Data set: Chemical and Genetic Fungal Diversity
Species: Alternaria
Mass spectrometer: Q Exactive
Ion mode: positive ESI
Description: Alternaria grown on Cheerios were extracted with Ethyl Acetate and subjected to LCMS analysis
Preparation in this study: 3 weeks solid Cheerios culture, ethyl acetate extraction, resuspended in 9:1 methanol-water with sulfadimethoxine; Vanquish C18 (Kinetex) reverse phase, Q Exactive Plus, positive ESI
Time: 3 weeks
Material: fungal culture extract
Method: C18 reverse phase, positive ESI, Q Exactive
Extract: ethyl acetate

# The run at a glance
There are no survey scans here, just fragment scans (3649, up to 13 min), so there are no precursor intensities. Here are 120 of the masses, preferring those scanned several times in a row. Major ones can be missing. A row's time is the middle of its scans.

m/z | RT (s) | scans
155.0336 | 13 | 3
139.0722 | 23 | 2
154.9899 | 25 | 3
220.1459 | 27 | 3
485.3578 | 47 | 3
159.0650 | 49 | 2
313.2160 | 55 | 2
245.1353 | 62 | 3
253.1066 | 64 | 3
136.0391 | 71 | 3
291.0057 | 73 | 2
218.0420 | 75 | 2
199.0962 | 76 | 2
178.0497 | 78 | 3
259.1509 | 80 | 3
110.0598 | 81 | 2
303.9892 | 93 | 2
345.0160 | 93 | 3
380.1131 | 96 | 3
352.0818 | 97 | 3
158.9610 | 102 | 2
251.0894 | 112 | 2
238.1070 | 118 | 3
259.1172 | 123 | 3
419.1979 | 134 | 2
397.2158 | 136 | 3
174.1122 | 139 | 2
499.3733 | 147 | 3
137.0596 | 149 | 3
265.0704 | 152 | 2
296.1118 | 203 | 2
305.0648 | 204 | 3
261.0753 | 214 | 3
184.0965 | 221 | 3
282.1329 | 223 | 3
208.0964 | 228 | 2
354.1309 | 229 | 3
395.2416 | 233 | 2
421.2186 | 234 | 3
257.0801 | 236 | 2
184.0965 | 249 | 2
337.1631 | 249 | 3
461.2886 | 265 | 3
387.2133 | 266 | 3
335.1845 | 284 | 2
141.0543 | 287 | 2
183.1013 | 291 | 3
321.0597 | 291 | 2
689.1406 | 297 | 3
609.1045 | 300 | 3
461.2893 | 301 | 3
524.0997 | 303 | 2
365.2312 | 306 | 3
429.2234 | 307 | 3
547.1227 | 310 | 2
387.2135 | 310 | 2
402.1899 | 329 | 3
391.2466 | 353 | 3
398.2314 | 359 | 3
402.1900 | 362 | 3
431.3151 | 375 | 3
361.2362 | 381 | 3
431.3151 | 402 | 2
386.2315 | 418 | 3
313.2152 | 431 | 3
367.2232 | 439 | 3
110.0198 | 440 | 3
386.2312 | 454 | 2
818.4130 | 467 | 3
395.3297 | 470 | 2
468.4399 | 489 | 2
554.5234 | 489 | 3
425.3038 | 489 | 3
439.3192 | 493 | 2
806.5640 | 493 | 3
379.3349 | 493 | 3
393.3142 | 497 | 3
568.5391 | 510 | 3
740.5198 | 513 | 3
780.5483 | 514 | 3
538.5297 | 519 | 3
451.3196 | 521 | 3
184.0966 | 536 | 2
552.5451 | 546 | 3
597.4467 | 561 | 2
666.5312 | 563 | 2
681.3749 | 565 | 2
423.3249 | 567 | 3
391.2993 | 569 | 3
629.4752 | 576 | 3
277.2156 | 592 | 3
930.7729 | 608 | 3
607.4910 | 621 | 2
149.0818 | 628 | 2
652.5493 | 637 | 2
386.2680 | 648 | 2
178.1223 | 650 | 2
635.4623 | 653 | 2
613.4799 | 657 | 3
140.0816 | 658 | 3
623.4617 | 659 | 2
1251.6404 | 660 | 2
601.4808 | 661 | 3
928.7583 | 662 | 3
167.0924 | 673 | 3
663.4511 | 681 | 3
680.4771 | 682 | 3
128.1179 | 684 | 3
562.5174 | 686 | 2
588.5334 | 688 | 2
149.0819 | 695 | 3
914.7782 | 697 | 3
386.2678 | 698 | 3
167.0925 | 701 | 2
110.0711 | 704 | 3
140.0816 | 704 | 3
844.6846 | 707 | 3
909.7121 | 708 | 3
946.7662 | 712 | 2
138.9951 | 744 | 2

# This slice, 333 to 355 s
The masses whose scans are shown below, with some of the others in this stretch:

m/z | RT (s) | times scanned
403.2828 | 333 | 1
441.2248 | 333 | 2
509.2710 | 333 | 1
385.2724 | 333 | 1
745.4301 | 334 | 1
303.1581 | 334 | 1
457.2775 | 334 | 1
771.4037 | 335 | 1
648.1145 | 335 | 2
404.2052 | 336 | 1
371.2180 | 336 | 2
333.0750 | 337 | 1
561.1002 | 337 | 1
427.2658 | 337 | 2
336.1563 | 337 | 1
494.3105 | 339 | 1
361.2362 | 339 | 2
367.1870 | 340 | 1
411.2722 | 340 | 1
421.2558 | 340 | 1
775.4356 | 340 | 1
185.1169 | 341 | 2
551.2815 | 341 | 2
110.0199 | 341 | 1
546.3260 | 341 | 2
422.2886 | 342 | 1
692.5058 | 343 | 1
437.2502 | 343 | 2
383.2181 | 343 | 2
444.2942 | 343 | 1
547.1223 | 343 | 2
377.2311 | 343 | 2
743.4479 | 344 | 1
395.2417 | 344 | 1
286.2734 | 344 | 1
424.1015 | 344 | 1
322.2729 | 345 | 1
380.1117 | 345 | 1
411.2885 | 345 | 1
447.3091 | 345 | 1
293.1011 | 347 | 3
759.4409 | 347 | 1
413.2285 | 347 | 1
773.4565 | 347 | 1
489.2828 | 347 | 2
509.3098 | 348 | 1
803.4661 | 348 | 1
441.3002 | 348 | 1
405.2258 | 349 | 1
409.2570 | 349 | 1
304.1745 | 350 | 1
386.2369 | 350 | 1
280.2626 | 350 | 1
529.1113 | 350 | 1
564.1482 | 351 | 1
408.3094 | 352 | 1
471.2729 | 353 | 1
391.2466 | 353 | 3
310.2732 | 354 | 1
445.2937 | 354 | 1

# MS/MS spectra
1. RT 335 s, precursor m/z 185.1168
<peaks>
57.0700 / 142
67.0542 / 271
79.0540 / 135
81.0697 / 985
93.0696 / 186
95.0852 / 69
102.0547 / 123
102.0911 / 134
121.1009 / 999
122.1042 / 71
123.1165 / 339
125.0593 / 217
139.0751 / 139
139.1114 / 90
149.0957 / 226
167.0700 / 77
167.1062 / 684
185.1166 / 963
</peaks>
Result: C10H17O3+; most likely C10H16O3 as [M+H]+. No structure assigned. (p = 0.94).
Annotated peaks: 185.1166: C10H17O3+ precursor | 167.1062: C10H15O2+ | 149.0957: C10H13O+ | 139.1114: C9H15O+ | 139.0751: C8H11O2+ | 125.0593: C7H9O2+ | 123.1165: C9H15+ | 95.0852: C7H11+ | 93.0696: C7H9+ | 81.0697: C6H9+ | 79.0540: C6H7+ | 67.0542: C5H7+ | 57.0700: C4H9+

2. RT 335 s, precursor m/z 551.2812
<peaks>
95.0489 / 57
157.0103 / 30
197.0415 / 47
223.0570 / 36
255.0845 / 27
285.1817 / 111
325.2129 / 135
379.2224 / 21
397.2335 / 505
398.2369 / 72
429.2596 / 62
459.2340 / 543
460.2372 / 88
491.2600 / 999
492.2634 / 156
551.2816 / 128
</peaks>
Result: C27H44NaO10+; most likely C27H44O10 as [M+Na]+. No structure assigned. (p = 0.92).
Annotated peaks: 551.2816: C27H44NaO10+ precursor | 491.2600: C25H40NaO8+ | 459.2340: C24H36NaO7+ | 429.2596: C24H38NaO5+ | 397.2335: C23H34NaO4+ | 325.2129: C20H30NaO2+ | 285.1817: C17H26NaO2+ | 197.0415: C7H10NaO5+ | 95.0489: C6H7O+

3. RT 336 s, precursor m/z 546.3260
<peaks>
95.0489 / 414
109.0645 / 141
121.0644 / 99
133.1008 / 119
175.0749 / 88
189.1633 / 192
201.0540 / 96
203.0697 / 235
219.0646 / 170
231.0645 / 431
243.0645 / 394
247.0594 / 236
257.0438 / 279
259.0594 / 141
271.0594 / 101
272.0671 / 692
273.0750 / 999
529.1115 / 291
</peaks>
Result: Comes out with scan 2, and the two masses fit one molecule, C27H44O10, as [M+Na]+ there and [M+NH4]+ here. Without that clue: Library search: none. No formula scored well. By mass alone: 133.1008 C10H13+, 121.0644 C8H9O+, 109.0645 C7H9O+, 95.0489 C6H7O+.

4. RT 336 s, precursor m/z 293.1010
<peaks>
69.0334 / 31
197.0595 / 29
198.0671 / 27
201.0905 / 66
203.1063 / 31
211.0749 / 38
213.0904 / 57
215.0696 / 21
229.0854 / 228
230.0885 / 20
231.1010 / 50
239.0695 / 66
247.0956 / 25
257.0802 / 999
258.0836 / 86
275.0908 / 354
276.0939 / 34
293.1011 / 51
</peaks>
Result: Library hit: Altenuene; C15H16O6; [M+H]+; COc1cc(O)c2c(c1)C1=CC(O)C(O)CC1(C)OC2=O. Class: Benzopyrans.
Annotated peaks: 293.1011: C15H17O6+ precursor | 275.0908: C15H15O5+ | 257.0802: C15H13O4+ | 239.0695: C15H11O3+ | 231.1010: C14H15O3+ | 229.0854: C14H13O3+ | 215.0696: C13H11O3+ | 213.0904: C14H13O2+ | 211.0749: C14H11O2+ | 203.1063: C13H15O2+ | 201.0905: C13H13O2+ | 197.0595: C13H9O2+ | 69.0334: C4H5O+

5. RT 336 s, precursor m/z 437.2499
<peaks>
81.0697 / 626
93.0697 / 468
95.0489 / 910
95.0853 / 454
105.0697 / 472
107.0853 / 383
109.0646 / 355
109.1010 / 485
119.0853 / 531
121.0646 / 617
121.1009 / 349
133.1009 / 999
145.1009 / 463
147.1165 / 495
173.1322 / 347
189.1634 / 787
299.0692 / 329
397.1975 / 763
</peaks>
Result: Tentative composition C22H38NaO7+. Another ion of the same compound would help confirm this. (p = 0.71).
Annotated peaks: 189.1634: C14H21+ | 173.1322: C13H17+ | 147.1165: C11H15+ | 145.1009: C11H13+ | 133.1009: C10H13+ | 121.0646: C8H9O+ | 119.0853: C9H11+ | 109.1010: C8H13+ | 109.0646: C7H9O+ | 107.0853: C8H11+ | 105.0697: C8H9+ | 95.0853: C7H11+ | 95.0489: C6H7O+ | 93.0697: C7H9+ | 81.0697: C6H9+

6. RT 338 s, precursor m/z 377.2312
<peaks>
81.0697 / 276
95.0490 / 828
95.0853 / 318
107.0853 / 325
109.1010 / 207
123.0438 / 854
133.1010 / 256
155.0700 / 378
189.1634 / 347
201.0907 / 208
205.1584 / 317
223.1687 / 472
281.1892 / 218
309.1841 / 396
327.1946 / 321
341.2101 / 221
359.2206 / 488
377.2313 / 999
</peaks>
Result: Ion formula C22H33O5+; adduct and structure open. (p = 1.00). Likely class: Prenol lipids.
Annotated peaks: 377.2313: C22H33O5+ precursor | 359.2206: C22H31O4+ | 341.2101: C22H29O3+ | 327.1946: C21H27O3+ | 309.1841: C21H25O2+ | 281.1892: C20H25O+ | 223.1687: C14H23O2+ | 205.1584: C14H21O+ | 201.0907: C13H13O2+ | 189.1634: C14H21+ | 155.0700: C8H11O3+ | 133.1010: C10H13+ | 123.0438: C7H7O2+ | 109.1010: C8H13+ | 107.0853: C8H11+ | 95.0853: C7H11+ | 95.0490: C6H7O+ | 81.0697: C6H9+

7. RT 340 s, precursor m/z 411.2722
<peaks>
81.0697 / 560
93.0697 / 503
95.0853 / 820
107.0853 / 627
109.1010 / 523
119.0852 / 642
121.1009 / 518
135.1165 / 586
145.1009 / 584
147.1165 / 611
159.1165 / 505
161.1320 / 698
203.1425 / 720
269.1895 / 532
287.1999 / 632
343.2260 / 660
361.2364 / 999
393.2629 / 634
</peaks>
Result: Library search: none. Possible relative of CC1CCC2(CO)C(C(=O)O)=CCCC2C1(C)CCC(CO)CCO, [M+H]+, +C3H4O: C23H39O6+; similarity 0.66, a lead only. Formula candidates: C23H39O6+, score 0.89. Under C23H39O6+: assigned ions: 393.2629 C23H37O5+, 361.2364 C22H33O4+, 343.2260 C22H31O3+, 203.1425 C14H19O+, 161.1320 C12H17+, 159.1165 C12H15+, 147.1165 C11H15+, 145.1009 C11H13+, 135.1165 C10H15+, 119.0852 C9H11+, 109.1010 C8H13+, 107.0853 C8H11+, 95.0853 C7H11+, 93.0697 C7H9+, 81.0697 C6H9+. Precursor loses H2O to 393.2629.

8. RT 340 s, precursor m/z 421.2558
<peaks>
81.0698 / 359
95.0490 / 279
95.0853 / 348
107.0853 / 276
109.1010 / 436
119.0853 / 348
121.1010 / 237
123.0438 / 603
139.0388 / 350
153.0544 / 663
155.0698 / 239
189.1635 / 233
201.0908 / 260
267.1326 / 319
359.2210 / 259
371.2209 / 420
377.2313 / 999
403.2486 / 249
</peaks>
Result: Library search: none. No formula scored well. By mass alone: 155.0698 C8H11O3+, 153.0544 C8H9O3+, 139.0388 C7H7O3+, 123.0438 C7H7O2+, 119.0853 C9H11+, 109.1010 C8H13+, 107.0853 C8H11+, 95.0853 C7H11+, 95.0490 C6H7O+, 81.0698 C6H9+.

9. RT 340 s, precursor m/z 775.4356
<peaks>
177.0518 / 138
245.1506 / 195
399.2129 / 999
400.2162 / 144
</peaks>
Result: C44H64NaO10+; most likely C22H32O5 as [2M+Na]+. No structure assigned. Another ion of the same compound would help confirm this. (p = 0.71).
Annotated peaks: 399.2129: C22H32NaO5+ | 245.1506: C14H22NaO2+ | 177.0518: C8H10NaO3+

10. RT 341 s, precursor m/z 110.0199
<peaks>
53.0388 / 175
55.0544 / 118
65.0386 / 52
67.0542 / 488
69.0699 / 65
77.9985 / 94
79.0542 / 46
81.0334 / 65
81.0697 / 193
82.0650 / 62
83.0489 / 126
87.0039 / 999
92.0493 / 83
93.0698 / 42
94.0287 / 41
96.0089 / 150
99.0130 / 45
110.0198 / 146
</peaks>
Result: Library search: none. No formula scored well. By mass alone: 65.0386 C5H5+.

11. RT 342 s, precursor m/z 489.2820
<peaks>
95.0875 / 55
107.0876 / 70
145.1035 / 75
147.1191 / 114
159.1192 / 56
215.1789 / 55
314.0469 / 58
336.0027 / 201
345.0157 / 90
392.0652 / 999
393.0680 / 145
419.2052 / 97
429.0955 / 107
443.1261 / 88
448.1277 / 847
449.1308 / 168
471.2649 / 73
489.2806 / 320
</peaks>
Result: Tentative composition C28H41O7+. This scan alone may not settle the call. Much of the strong signal is not assigned to this ion.

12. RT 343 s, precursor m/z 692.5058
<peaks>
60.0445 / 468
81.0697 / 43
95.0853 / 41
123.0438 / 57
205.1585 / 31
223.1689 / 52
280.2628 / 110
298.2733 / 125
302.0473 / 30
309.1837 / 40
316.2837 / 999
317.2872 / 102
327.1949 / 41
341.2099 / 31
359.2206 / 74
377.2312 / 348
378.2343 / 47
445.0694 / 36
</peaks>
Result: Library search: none. Formula candidates: C38H71NNaO8+, score 0.21; C40H70NO8+, score 0.15. By mass alone: 123.0438 C7H7O2+, 60.0445 C2H6NO+.

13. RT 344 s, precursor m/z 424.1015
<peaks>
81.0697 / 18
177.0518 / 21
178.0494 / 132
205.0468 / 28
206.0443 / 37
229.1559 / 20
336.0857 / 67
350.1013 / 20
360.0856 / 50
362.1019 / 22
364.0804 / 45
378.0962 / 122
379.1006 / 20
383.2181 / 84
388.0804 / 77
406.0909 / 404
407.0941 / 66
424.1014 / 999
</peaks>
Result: C22H18NO8+; most likely C22H17NO8 as [M+H]+. No structure assigned. (p = 0.94).
Annotated peaks: 424.1014: C22H18NO8+ precursor | 406.0909: C22H16NO7+ | 388.0804: C22H14NO6+ | 378.0962: C21H16NO6+ | 364.0804: C20H14NO6+ | 362.1019: C21H16NO5+ | 360.0856: C21H14NO5+ | 350.1013: C20H16NO5+ | 336.0857: C19H14NO5+ | 206.0443: C10H8NO4+ | 178.0494: C9H8NO3+ | 81.0697: C6H9+

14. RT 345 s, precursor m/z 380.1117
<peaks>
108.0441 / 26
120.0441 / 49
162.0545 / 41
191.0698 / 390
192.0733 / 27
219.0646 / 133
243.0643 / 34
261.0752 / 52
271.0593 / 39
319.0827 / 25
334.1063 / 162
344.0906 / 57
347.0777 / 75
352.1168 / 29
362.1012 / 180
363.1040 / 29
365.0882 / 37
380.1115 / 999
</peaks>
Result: C21H18NO6+; most likely C21H17NO6 as [M+H]+. No structure assigned. (p = 0.91).
Annotated peaks: 380.1115: C21H18NO6+ precursor | 362.1012: C21H16NO5+ | 352.1168: C20H18NO5+ | 347.0777: C20H13NO5+• | 344.0906: C21H14NO4+ | 334.1063: C20H16NO4+ | 271.0593: C15H11O5+ | 261.0752: C14H13O5+ | 243.0643: C14H11O4+ | 219.0646: C12H11O4+ | 191.0698: C11H11O3+ | 162.0545: C9H8NO2+ | 120.0441: C7H6NO+ | 108.0441: C6H6NO+

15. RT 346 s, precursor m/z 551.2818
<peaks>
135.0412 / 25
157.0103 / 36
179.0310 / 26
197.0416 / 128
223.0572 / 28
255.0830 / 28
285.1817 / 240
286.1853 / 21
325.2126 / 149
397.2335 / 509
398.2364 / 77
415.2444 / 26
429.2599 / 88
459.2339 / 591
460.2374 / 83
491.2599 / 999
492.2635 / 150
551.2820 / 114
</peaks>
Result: C27H44NaO10+; most likely C27H44O10 as [M+Na]+. No structure assigned. (p = 0.92).
Annotated peaks: 551.2820: C27H44NaO10+ precursor | 491.2599: C25H40NaO8+ | 459.2339: C24H36NaO7+ | 429.2599: C24H38NaO5+ | 397.2335: C23H34NaO4+ | 325.2126: C20H30NaO2+ | 285.1817: C17H26NaO2+ | 197.0416: C7H10NaO5+

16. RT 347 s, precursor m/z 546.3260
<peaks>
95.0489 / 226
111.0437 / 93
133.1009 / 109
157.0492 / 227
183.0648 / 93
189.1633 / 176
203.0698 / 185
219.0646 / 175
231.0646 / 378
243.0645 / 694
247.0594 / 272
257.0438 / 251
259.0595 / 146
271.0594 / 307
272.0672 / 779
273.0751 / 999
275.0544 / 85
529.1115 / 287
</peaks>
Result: Comes out with scan 2, and the two masses fit one molecule, C27H44O10, as [M+Na]+ there and [M+NH4]+ here. Going by this scan only: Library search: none. No formula scored well. By mass alone: 157.0492 C7H9O4+, 133.1009 C10H13+, 111.0437 C6H7O2+, 95.0489 C6H7O+.

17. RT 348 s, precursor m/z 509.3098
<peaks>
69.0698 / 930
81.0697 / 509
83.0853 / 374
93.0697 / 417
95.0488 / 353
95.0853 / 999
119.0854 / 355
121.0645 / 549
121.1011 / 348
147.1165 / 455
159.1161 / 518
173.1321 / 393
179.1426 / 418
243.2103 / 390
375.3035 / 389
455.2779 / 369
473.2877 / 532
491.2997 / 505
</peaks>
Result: Ion formula C28H45O8+; adduct and structure open. (p = 1.00).
Annotated peaks: 491.2997: C28H43O7+ | 473.2877: C28H41O6+ | 455.2779: C28H39O5+ | 243.2103: C18H27+ | 179.1426: C12H19O+ | 173.1321: C13H17+ | 159.1161: C12H15+ | 147.1165: C11H15+ | 121.0645: C8H9O+ | 119.0854: C9H11+ | 95.0853: C7H11+ | 95.0488: C6H7O+ | 93.0697: C7H9+ | 83.0853: C6H11+ | 81.0697: C6H9+ | 69.0698: C5H9+

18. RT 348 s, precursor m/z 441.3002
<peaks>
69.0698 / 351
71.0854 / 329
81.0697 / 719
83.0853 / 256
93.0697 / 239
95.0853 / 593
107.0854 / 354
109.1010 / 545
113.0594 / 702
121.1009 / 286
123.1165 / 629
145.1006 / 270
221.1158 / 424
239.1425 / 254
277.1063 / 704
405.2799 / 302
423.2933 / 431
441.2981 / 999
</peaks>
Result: Ion formula C28H41O4+; adduct and structure open. (p = 0.99).
Annotated peaks: 441.2981: C28H41O4+ precursor | 239.1425: C17H19O+ | 221.1158: C13H17O3+ | 145.1006: C11H13+ | 123.1165: C9H15+ | 113.0594: C6H9O2+ | 109.1010: C8H13+ | 107.0854: C8H11+ | 95.0853: C7H11+ | 93.0697: C7H9+ | 83.0853: C6H11+ | 81.0697: C6H9+ | 71.0854: C5H11+ | 69.0698: C5H9+

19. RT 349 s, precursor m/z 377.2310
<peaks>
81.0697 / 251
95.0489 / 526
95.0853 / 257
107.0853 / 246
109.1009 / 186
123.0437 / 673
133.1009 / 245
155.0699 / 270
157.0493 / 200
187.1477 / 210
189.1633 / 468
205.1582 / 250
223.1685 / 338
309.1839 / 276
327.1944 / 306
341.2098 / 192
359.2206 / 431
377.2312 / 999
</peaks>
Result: Ion formula C22H33O5+; adduct and structure open. (p = 1.00).
Annotated peaks: 377.2312: C22H33O5+ precursor | 359.2206: C22H31O4+ | 341.2098: C22H29O3+ | 327.1944: C21H27O3+ | 309.1839: C21H25O2+ | 223.1685: C14H23O2+ | 205.1582: C14H21O+ | 189.1633: C14H21+ | 187.1477: C14H19+ | 157.0493: C7H9O4+ | 155.0699: C8H11O3+ | 133.1009: C10H13+ | 123.0437: C7H7O2+ | 109.1009: C8H13+ | 107.0853: C8H11+ | 95.0853: C7H11+ | 95.0489: C6H7O+ | 81.0697: C6H9+

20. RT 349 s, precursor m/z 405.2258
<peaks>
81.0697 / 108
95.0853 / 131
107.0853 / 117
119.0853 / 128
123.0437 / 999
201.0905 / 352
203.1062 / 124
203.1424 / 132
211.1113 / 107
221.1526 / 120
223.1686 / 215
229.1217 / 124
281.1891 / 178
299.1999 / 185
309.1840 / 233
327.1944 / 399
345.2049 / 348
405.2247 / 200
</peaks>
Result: Ion formula C23H33O6+; adduct and structure open. (p = 1.00). Likely class: Prenol lipids.
Annotated peaks: 405.2247: C23H33O6+ precursor | 345.2049: C21H29O4+ | 327.1944: C21H27O3+ | 309.1840: C21H25O2+ | 299.1999: C20H27O2+ | 281.1891: C20H25O+ | 229.1217: C15H17O2+ | 223.1686: C14H23O2+ | 221.1526: C14H21O2+ | 211.1113: C15H15O+ | 203.1424: C14H19O+ | 203.1062: C13H15O2+ | 201.0905: C13H13O2+ | 123.0437: C7H7O2+ | 119.0853: C9H11+ | 107.0853: C8H11+ | 95.0853: C7H11+ | 81.0697: C6H9+

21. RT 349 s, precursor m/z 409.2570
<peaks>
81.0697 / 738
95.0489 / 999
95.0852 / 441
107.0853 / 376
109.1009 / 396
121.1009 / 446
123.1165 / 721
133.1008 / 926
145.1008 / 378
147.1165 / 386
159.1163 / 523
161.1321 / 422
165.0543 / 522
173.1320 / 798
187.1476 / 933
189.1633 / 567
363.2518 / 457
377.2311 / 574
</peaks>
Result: Tentative composition C23H37O6+. (p = 0.87).
Annotated peaks: 377.2311: C22H33O5+ | 363.2518: C22H35O4+ | 189.1633: C14H21+ | 187.1476: C14H19+ | 173.1320: C13H17+ | 165.0543: C9H9O3+ | 161.1321: C12H17+ | 159.1163: C12H15+ | 147.1165: C11H15+ | 145.1008: C11H13+ | 133.1008: C10H13+ | 123.1165: C9H15+ | 109.1009: C8H13+ | 107.0853: C8H11+ | 95.0852: C7H11+ | 95.0489: C6H7O+ | 81.0697: C6H9+

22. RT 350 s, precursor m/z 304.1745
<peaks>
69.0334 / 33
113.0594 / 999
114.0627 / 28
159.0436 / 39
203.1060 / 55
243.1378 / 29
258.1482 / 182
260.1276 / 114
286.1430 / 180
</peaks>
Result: C14H26NO6+; most likely C14H22O6 as [M+NH4]+. No structure assigned. (p = 0.94). Likely class: Carboxylic acids and derivatives.
Annotated peaks: 203.1060: C13H15O2+ | 113.0594: C6H9O2+
Possible structures for C14H22O6 [M+NH4]+ (probability): C=C(C)C(=O)OCCOCCOCCOC(=O)C(=C)C (59%) | none of these (41%)

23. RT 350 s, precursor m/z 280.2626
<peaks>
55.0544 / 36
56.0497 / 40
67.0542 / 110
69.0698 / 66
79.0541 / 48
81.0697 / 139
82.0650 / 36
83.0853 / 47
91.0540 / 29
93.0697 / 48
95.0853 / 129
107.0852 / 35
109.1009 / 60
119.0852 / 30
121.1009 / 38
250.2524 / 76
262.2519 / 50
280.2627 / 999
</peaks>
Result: Ion formula C18H34NO+; adduct and structure open. (p = 0.99).
Annotated peaks: 280.2627: C18H34NO+ precursor | 262.2519: C18H32N+ | 250.2524: C17H32N+ | 119.0852: C9H11+ | 109.1009: C8H13+ | 107.0852: C8H11+ | 95.0853: C7H11+ | 93.0697: C7H9+ | 91.0540: C7H7+ | 83.0853: C6H11+ | 82.0650: C5H8N+ | 81.0697: C6H9+ | 79.0541: C6H7+ | 69.0698: C5H9+ | 67.0542: C5H7+ | 56.0497: C3H6N+ | 55.0544: C4H7+

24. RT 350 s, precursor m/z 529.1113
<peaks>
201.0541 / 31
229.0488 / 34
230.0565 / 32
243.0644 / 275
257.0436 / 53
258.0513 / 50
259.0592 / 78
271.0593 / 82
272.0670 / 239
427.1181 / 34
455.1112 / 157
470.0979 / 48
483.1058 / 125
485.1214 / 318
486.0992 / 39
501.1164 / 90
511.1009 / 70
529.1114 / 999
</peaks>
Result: Ion formula C29H21O10+; adduct and structure open. (p = 1.00).
Annotated peaks: 529.1114: C29H21O10+ precursor | 511.1009: C29H19O9+ | 501.1164: C28H21O9+ | 485.1214: C28H21O8+ | 483.1058: C28H19O8+ | 470.0979: C27H18O8+• | 455.1112: C27H19O7+ | 427.1181: C26H19O6+ | 272.0670: C15H12O5+• | 271.0593: C15H11O5+ | 259.0592: C14H11O5+ | 258.0513: C14H10O5+• | 257.0436: C14H9O5+ | 243.0644: C14H11O4+ | 229.0488: C13H9O4+ | 201.0541: C12H9O3+

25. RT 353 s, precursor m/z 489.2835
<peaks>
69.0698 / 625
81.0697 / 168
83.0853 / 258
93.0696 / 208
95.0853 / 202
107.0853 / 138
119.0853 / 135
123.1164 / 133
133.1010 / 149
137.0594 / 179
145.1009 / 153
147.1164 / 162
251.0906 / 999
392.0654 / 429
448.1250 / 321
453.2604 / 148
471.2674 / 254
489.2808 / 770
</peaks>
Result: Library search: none. No formula scored well. By mass alone: 147.1164 C11H15+, 145.1009 C11H13+, 133.1010 C10H13+, 123.1164 C9H15+, 119.0853 C9H11+, 107.0853 C8H11+, 95.0853 C7H11+, 93.0696 C7H9+, 83.0853 C6H11+, 81.0697 C6H9+, 69.0698 C5H9+.

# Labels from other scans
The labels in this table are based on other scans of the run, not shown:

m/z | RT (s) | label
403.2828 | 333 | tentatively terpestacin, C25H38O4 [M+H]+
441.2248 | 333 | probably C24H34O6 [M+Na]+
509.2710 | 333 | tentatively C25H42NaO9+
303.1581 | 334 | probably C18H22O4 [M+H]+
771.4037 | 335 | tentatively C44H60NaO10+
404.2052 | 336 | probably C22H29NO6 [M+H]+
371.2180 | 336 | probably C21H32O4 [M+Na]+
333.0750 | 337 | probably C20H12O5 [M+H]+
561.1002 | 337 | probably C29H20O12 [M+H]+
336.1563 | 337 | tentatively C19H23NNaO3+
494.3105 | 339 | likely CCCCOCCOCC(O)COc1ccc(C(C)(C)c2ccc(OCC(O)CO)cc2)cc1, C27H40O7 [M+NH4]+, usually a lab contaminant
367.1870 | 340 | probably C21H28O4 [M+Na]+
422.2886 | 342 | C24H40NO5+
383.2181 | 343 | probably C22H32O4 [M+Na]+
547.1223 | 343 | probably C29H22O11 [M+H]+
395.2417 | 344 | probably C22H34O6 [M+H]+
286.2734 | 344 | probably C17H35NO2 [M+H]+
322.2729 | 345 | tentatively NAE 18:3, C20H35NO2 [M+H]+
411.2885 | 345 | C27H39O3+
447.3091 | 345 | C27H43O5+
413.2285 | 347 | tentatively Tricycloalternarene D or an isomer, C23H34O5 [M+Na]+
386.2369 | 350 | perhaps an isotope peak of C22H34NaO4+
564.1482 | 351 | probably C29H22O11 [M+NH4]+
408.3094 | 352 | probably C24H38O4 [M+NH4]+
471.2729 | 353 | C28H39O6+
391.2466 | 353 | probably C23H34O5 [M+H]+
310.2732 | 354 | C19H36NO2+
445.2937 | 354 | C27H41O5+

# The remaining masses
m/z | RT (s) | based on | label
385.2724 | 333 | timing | probably [M+H-H2O]+ of the molecule that gives 403.2828 (tentatively terpestacin)
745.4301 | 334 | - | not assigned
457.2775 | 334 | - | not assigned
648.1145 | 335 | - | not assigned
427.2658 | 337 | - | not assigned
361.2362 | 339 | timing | probably [M+H]+ of the molecule that gives 383.2181 (C22H32O4)
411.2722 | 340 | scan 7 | not assigned
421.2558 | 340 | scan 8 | not assigned
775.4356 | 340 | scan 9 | probably C22H32O5 [2M+Na]+
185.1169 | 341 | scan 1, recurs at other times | probably C10H16O3 [M+H]+ (perhaps background, or a peak's tail)
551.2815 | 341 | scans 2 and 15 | probably C27H44O10 [M+Na]+
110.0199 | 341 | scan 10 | not assigned
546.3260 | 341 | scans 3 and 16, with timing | probably [M+NH4]+ of the molecule that gives 551.2815 (C27H44O10)
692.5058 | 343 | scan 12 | not assigned
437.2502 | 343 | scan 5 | tentatively C22H38NaO7+
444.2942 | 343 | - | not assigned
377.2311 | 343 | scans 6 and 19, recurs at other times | C22H33O5+ (perhaps background, or a peak's tail)
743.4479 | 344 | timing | probably [2M+Na]+ of the molecule that gives 383.2181 (C22H32O4)
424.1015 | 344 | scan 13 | probably C22H17NO8 [M+H]+
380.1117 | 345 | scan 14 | probably C21H17NO6 [M+H]+
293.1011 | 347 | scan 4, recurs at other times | putatively Altenuene, C15H16O6 [M+H]+ (perhaps background, or a peak's tail)
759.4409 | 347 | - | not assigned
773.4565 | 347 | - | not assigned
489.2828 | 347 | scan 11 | tentatively C28H41O7+ (the spectrum may be mixed)
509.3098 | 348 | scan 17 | C28H45O8+
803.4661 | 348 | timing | probably [2M+Na]+ of the molecule that gives 413.2285 (tentatively Tricycloalternarene D or an isomer)
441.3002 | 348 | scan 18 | C28H41O4+
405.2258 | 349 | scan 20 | C23H33O6+
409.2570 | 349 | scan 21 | tentatively C23H37O6+
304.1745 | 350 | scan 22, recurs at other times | probably C14H22O6 [M+NH4]+ (perhaps background, or a peak's tail)
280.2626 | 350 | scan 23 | C18H34NO+
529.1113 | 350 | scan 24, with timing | probably [M+H-H2O]+ of the molecule that gives 564.1482 (C29H22O11)

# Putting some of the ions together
- At 333 s, 2 masses probably come from one molecule, tentatively terpestacin (C25H38O4): 403.2828 [M+H]+ and 385.2724 [M+H-H2O]+.
- At 341 s, 2 masses probably come from one molecule, C27H44O10: 551.2815 [M+Na]+ and 546.3260 [M+NH4]+.
- At 343 s, 3 masses probably come from one molecule, C22H32O4: 383.2181 [M+Na]+, 361.2362 [M+H]+ and 743.4479 [2M+Na]+.
- At 347 s, 2 masses probably come from one molecule, tentatively Tricycloalternarene D or an isomer (C23H34O5): 413.2285 [M+Na]+ and 803.4661 [2M+Na]+.
- At 351 s, 2 masses probably come from one molecule, C29H22O11: 564.1482 [M+NH4]+ and 529.1113 [M+H-H2O]+.